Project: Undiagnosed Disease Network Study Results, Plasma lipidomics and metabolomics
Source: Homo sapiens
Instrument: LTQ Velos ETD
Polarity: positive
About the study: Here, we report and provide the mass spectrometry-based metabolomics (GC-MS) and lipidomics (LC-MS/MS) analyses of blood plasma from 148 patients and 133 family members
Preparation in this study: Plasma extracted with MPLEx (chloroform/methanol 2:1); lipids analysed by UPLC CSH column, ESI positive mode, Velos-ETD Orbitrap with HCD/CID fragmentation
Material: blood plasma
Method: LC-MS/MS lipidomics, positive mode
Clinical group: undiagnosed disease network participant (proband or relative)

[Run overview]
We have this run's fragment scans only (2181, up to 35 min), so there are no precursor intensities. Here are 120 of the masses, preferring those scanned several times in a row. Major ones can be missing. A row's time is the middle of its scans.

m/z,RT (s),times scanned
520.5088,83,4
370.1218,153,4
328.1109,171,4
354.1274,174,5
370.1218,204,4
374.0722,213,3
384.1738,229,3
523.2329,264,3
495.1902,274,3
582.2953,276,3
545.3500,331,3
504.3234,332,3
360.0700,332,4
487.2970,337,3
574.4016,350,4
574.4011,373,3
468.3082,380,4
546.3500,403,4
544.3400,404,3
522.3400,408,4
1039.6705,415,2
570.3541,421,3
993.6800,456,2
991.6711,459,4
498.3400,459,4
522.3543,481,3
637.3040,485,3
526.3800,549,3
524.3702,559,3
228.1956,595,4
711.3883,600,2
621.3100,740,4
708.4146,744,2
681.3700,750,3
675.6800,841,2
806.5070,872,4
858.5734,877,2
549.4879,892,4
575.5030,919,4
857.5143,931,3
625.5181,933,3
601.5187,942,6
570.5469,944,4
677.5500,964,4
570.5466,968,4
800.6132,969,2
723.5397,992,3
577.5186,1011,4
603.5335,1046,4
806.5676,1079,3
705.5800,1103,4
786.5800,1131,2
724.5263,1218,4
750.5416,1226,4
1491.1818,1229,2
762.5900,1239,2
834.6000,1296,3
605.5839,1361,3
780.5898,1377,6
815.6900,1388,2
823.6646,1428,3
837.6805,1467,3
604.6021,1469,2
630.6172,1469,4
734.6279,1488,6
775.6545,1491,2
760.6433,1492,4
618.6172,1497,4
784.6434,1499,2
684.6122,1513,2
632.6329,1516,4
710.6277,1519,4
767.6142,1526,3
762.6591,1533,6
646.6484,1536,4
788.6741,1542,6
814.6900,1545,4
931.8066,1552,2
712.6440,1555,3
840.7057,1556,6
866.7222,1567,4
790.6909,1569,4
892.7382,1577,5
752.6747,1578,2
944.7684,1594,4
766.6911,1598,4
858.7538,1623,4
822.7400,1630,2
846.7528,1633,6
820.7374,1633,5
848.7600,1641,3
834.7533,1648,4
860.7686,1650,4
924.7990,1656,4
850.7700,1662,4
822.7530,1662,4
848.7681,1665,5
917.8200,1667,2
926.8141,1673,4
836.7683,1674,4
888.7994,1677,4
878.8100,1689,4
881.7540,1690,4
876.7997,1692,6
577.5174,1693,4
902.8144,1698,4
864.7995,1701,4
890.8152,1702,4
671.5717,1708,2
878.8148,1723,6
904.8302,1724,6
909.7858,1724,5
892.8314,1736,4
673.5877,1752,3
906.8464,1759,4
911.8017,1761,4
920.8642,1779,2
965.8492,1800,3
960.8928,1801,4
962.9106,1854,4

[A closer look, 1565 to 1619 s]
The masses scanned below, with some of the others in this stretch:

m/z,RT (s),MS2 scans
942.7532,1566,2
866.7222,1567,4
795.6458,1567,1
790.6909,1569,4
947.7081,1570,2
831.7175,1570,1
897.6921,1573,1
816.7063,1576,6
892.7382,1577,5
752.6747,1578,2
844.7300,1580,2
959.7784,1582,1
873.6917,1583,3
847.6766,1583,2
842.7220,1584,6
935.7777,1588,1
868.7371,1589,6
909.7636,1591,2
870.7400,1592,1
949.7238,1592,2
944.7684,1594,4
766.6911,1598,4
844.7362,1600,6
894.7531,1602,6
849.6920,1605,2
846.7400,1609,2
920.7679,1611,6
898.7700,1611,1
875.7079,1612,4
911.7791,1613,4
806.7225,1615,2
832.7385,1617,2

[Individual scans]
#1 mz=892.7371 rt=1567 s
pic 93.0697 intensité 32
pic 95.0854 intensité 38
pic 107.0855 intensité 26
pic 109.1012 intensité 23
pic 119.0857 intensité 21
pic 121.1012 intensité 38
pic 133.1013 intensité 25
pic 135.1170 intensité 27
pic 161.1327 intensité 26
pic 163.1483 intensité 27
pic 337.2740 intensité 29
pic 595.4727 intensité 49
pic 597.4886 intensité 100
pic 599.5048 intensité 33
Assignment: [M+NH4]+ of TG 54:8, C57H94O6 (rule-based lipid annotation).

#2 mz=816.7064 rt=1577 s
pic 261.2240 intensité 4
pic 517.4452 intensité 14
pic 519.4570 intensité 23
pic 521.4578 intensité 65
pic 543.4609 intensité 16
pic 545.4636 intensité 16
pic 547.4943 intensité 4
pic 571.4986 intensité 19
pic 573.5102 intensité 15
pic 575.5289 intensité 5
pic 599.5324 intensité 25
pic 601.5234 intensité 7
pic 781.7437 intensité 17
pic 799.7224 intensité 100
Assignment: The ion is C51H94NO6+.

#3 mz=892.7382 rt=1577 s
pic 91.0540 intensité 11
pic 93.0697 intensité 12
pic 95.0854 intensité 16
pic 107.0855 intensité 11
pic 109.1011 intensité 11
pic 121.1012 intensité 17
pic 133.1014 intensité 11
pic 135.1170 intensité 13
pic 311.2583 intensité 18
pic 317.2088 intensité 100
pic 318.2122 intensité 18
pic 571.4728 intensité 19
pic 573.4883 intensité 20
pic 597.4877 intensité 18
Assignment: The ion is C57H98NO6+. (p = 0.91) Likely class: Glycerolipids.

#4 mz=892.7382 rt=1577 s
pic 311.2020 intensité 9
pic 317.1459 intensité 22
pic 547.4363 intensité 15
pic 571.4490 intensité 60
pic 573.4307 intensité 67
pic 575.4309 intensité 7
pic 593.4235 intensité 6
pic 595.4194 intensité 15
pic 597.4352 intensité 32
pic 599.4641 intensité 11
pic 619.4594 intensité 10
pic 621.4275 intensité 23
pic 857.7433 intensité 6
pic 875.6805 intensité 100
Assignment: Tentative composition C57H98NO6+. Some main peaks are unassigned, so the spectrum may be mixed.

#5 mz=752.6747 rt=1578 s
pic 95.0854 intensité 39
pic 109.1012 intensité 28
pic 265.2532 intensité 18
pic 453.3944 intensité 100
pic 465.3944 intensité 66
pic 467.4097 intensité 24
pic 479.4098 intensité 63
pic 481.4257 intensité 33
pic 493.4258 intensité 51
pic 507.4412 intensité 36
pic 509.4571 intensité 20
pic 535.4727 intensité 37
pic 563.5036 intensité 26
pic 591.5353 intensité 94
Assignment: [M+NH4]+ of TG 43:1, C46H86O6 (rule-based lipid annotation).

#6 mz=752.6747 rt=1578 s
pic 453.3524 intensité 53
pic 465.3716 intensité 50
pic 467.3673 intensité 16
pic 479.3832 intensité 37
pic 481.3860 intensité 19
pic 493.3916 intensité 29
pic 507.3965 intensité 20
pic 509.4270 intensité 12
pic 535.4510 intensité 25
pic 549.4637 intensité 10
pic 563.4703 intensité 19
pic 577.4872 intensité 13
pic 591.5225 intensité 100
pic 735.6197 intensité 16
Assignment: The ion is C46H90NO6+. A better scan would help confirm this. Some main peaks are unassigned, so the spectrum may be mixed.

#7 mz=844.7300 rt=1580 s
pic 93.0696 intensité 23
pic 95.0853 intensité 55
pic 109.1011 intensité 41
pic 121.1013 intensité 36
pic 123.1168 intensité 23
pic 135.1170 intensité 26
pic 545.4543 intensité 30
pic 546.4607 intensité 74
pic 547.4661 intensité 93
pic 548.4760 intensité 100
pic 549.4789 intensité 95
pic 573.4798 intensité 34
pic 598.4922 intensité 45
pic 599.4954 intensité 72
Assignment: Tentative composition C53H96NO6+. The selected precursor is its M+2 isotope peak.

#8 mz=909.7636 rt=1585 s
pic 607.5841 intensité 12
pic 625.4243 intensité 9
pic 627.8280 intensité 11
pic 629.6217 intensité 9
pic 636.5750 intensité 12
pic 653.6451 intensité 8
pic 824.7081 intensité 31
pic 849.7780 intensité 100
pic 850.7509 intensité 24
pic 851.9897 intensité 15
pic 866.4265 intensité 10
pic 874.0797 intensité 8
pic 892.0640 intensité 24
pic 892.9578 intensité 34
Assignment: Tentative composition C57H101N2O6+. This ion alone may not settle the call.

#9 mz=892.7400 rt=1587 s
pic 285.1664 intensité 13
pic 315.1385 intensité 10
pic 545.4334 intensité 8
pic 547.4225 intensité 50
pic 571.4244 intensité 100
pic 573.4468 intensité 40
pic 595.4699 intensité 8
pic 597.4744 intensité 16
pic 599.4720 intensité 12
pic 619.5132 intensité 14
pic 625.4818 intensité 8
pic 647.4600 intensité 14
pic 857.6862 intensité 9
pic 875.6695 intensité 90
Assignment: Tentative composition C57H98NO6+. A better scan would help confirm this.

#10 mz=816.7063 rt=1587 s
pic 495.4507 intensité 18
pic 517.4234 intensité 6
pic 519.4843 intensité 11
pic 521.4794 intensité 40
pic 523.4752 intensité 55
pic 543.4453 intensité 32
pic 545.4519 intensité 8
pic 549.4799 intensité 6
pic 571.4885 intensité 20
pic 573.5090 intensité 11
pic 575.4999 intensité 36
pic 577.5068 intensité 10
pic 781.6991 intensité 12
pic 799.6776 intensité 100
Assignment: Tentative composition C51H94NO6+. (p = 0.88) Likely class: Glycerolipids.

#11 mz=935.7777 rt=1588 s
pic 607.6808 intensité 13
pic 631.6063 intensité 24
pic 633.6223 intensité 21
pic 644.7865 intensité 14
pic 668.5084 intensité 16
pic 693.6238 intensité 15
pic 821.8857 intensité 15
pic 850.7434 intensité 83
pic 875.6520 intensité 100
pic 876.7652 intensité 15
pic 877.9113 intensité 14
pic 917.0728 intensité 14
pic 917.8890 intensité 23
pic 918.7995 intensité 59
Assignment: Tentative composition C59H103N2O6+. This ion alone may not settle the call.

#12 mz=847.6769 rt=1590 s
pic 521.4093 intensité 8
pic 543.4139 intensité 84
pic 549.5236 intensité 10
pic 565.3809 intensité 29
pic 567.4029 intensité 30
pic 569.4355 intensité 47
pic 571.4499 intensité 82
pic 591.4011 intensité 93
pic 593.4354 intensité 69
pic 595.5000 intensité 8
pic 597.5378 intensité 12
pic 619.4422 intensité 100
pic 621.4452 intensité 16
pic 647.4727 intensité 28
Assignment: The ion is C53H92NaO6+. A better scan would help confirm this.

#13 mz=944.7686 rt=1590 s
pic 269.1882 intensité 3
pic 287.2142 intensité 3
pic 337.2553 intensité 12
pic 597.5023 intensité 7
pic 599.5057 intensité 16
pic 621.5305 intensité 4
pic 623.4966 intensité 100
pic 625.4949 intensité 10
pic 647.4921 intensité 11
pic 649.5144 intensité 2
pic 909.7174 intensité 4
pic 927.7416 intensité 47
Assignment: Tentative composition C61H102NO6+.

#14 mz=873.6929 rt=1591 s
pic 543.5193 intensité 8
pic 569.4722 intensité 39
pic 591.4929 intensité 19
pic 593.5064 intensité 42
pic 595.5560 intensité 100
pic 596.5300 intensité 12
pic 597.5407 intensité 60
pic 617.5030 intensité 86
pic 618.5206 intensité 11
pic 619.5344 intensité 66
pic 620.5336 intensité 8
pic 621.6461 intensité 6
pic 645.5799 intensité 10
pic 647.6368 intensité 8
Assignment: The ion is C55H94NaO6+. A better scan would help confirm this.

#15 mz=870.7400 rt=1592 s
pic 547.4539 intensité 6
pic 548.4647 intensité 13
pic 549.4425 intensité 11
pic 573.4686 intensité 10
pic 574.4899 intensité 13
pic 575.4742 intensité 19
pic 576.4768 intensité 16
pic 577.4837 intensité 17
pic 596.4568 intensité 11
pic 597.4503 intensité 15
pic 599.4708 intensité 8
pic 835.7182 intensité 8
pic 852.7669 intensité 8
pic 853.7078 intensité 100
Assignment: Tentative composition C55H98NO6+. The selected precursor is its M+2 isotope peak.

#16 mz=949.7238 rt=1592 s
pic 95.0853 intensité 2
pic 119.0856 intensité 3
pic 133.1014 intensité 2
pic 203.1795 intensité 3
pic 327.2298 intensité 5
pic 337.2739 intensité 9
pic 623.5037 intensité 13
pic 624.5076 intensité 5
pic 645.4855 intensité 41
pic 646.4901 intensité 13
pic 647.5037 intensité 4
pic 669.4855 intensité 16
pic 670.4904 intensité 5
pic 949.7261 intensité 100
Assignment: Tentative composition C61H98NaO6+.

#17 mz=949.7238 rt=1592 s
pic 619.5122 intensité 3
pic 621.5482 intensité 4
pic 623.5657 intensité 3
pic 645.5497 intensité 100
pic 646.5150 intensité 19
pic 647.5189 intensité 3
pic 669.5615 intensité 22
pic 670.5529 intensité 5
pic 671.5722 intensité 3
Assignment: The ion is C61H98NaO6+. A better scan would help confirm this.

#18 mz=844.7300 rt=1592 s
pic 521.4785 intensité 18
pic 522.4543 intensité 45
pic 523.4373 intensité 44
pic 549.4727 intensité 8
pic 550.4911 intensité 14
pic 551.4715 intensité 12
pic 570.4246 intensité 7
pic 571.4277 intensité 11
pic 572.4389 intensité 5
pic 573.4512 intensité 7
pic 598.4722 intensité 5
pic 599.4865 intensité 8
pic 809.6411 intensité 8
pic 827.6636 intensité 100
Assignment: Tentative composition C53H96NO6+. The selected precursor is its M+2 isotope peak.

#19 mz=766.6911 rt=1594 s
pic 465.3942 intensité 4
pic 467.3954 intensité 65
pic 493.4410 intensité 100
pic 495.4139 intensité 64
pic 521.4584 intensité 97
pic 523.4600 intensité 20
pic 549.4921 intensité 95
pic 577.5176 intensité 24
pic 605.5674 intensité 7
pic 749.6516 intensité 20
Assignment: The ion is C47H92NO6+.

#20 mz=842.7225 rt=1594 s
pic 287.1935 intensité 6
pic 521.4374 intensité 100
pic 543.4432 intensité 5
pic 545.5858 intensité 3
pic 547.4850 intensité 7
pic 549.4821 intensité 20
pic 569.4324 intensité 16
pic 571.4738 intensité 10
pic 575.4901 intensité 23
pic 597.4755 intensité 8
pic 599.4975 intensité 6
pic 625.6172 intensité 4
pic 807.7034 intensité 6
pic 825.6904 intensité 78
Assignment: Tentative composition C53H96NO6+. A better scan would help confirm this. Some main peaks are unassigned, so the spectrum may be mixed.

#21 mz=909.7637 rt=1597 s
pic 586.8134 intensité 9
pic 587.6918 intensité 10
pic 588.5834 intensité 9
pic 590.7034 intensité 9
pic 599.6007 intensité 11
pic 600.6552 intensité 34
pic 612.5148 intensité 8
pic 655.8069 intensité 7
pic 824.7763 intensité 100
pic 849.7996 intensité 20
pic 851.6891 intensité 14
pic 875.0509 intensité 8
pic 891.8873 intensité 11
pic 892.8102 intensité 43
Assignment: Tentative composition C57H101N2O6+. This ion alone may not settle the call. (p = 0.85)

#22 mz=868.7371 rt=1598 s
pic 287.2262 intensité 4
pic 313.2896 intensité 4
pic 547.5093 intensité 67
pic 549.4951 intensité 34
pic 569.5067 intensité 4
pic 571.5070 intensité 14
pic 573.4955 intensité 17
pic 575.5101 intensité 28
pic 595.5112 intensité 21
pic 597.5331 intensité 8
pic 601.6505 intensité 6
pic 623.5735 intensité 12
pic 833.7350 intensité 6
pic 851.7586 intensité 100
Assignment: Tentative composition C55H98NO6+.

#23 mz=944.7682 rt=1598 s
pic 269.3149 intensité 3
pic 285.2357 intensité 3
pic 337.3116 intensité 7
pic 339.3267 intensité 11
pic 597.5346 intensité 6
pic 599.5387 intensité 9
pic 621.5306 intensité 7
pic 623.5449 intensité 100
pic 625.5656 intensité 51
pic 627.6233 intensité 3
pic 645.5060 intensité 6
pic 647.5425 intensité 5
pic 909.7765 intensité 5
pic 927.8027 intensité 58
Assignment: The ion is C61H102NO6+. (p = 0.91)

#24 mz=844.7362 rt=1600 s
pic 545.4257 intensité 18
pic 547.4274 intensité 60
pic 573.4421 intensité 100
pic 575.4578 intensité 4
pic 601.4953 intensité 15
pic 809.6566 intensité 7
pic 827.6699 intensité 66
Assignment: The ion is C53H98NO6+. A better scan would help confirm this.

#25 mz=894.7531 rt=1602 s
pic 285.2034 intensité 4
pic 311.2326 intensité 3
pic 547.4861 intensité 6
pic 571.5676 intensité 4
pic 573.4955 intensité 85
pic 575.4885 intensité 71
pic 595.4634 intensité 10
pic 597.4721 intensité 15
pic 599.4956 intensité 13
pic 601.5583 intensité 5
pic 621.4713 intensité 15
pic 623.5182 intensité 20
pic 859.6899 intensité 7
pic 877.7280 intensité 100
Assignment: Tentative composition C57H100NO6+. (p = 0.85)

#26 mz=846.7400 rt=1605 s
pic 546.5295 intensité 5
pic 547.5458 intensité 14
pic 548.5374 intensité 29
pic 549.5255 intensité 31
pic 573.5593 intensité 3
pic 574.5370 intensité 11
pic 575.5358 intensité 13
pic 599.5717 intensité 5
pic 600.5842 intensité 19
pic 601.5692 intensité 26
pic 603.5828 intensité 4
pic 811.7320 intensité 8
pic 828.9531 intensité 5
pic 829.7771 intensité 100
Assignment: Tentative composition C53H98NO6+. The selected precursor is its M+2 isotope peak.

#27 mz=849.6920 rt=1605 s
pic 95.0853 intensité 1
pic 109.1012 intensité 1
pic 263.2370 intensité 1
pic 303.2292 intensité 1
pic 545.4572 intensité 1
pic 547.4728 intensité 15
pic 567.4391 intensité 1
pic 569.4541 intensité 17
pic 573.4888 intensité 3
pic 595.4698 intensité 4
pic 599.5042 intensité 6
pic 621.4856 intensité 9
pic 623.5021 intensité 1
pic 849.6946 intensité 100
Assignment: Tentative composition C53H94NaO6+.

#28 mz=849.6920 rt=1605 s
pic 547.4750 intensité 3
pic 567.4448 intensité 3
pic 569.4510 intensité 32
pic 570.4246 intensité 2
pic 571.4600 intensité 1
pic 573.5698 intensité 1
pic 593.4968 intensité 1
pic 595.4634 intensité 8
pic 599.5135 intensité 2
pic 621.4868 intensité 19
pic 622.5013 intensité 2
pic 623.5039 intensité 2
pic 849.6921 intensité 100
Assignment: The ion is C53H94NaO6+. A better scan would help confirm this.

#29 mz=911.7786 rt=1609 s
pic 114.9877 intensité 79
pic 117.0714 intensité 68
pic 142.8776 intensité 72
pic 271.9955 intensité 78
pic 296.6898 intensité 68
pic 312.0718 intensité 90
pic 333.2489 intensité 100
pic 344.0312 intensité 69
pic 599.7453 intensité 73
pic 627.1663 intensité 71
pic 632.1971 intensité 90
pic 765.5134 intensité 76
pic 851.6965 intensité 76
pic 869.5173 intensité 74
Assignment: Tentative composition C57H103N2O6+. This ion alone may not settle the call.

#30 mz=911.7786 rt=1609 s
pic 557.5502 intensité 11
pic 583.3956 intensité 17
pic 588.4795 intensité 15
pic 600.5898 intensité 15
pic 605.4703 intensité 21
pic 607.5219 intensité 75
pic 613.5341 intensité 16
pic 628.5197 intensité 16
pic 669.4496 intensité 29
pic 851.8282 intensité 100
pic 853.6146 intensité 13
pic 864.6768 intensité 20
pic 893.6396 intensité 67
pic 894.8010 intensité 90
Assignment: Tentative composition C57H103N2O6+. This ion alone may not settle the call.

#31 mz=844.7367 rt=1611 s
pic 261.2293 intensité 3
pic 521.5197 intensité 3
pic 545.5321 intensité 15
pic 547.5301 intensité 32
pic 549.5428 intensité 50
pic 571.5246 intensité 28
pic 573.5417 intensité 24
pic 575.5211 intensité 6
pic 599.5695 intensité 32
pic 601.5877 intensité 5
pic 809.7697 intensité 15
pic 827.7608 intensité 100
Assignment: The ion is C53H98NO6+. A better scan would help confirm this.

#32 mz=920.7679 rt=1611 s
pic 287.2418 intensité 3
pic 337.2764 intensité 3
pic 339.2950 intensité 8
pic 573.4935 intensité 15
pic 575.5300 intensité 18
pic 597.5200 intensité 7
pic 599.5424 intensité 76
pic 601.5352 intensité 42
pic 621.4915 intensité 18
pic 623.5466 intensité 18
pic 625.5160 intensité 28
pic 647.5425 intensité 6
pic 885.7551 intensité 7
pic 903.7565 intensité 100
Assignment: The ion is C59H102NO6+.

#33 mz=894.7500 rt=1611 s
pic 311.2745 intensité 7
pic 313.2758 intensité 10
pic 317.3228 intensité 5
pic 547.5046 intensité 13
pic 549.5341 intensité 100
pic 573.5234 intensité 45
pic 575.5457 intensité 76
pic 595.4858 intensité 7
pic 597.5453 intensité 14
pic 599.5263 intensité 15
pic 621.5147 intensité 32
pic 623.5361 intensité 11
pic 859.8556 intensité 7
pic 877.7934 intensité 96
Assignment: Tentative composition C57H100NO6+.

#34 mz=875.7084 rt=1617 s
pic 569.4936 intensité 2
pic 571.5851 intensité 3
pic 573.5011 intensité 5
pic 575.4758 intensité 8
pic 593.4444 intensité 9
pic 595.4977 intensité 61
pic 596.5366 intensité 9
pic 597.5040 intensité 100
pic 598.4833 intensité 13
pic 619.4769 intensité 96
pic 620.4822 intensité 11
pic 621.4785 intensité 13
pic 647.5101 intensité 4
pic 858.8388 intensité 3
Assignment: The ion is C55H96NaO6+. A better scan would help confirm this.

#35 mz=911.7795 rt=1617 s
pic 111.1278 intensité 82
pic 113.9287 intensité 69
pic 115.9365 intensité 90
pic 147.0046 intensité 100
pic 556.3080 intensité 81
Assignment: Tentative composition C57H103N2O6+. This ion alone may not settle the call.

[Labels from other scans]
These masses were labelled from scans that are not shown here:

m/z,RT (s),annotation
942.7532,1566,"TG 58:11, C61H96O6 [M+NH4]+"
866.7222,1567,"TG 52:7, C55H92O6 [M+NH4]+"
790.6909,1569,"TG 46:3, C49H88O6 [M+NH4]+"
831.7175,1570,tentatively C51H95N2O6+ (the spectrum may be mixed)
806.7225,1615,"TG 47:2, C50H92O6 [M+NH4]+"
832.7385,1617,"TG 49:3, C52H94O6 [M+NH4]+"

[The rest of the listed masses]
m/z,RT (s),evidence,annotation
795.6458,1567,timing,probably [M+Na]+ of the molecule that gives 790.6909 (TG 46:3)
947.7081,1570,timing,probably [M+Na]+ of the molecule that gives 942.7532 (TG 58:11)
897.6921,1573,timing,probably [M+Na]+ of the molecule that gives 892.7382 (TG 54:8)
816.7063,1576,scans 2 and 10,probably C51H94NO6+
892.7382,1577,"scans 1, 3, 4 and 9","TG 54:8, C57H94O6 [M+NH4]+"
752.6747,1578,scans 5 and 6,"TG 43:1, C46H86O6 [M+NH4]+"
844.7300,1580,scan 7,perhaps an isotope peak of C53H96NO6+
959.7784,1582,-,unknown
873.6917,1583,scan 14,probably C55H94NaO6+
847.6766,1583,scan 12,probably C53H92NaO6+
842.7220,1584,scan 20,tentatively C53H96NO6+ (the spectrum may be mixed)
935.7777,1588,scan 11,tentatively C59H103N2O6+
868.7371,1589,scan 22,tentatively C55H98NO6+
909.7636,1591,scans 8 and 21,tentatively C57H101N2O6+
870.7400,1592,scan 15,perhaps an isotope peak of C55H98NO6+
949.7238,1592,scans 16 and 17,tentatively C61H98NaO6+
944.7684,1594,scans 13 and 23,tentatively C61H102NO6+
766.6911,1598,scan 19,probably C47H92NO6+
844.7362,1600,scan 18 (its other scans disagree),perhaps an isotope peak of C53H96NO6+
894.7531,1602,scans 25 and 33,tentatively C57H100NO6+
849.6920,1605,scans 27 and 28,tentatively C53H94NaO6+
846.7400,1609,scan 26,perhaps an isotope peak of C53H98NO6+
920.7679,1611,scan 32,probably C59H102NO6+
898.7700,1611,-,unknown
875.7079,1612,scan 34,probably C55H96NaO6+
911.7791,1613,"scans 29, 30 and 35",tentatively C57H103N2O6+

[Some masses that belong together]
- At 1566 s, 2 masses probably come from one molecule, TG 58:11 (C61H96O6): 942.7532 [M+NH4]+ and 947.7081 [M+Na]+.
- At 1569 s, 2 masses probably come from one molecule, TG 46:3 (C49H88O6): 790.6909 [M+NH4]+ and 795.6458 [M+Na]+.
- At 1577 s, 2 masses probably come from one molecule, TG 54:8 (C57H94O6): 892.7382 [M+NH4]+ and 897.6921 [M+Na]+.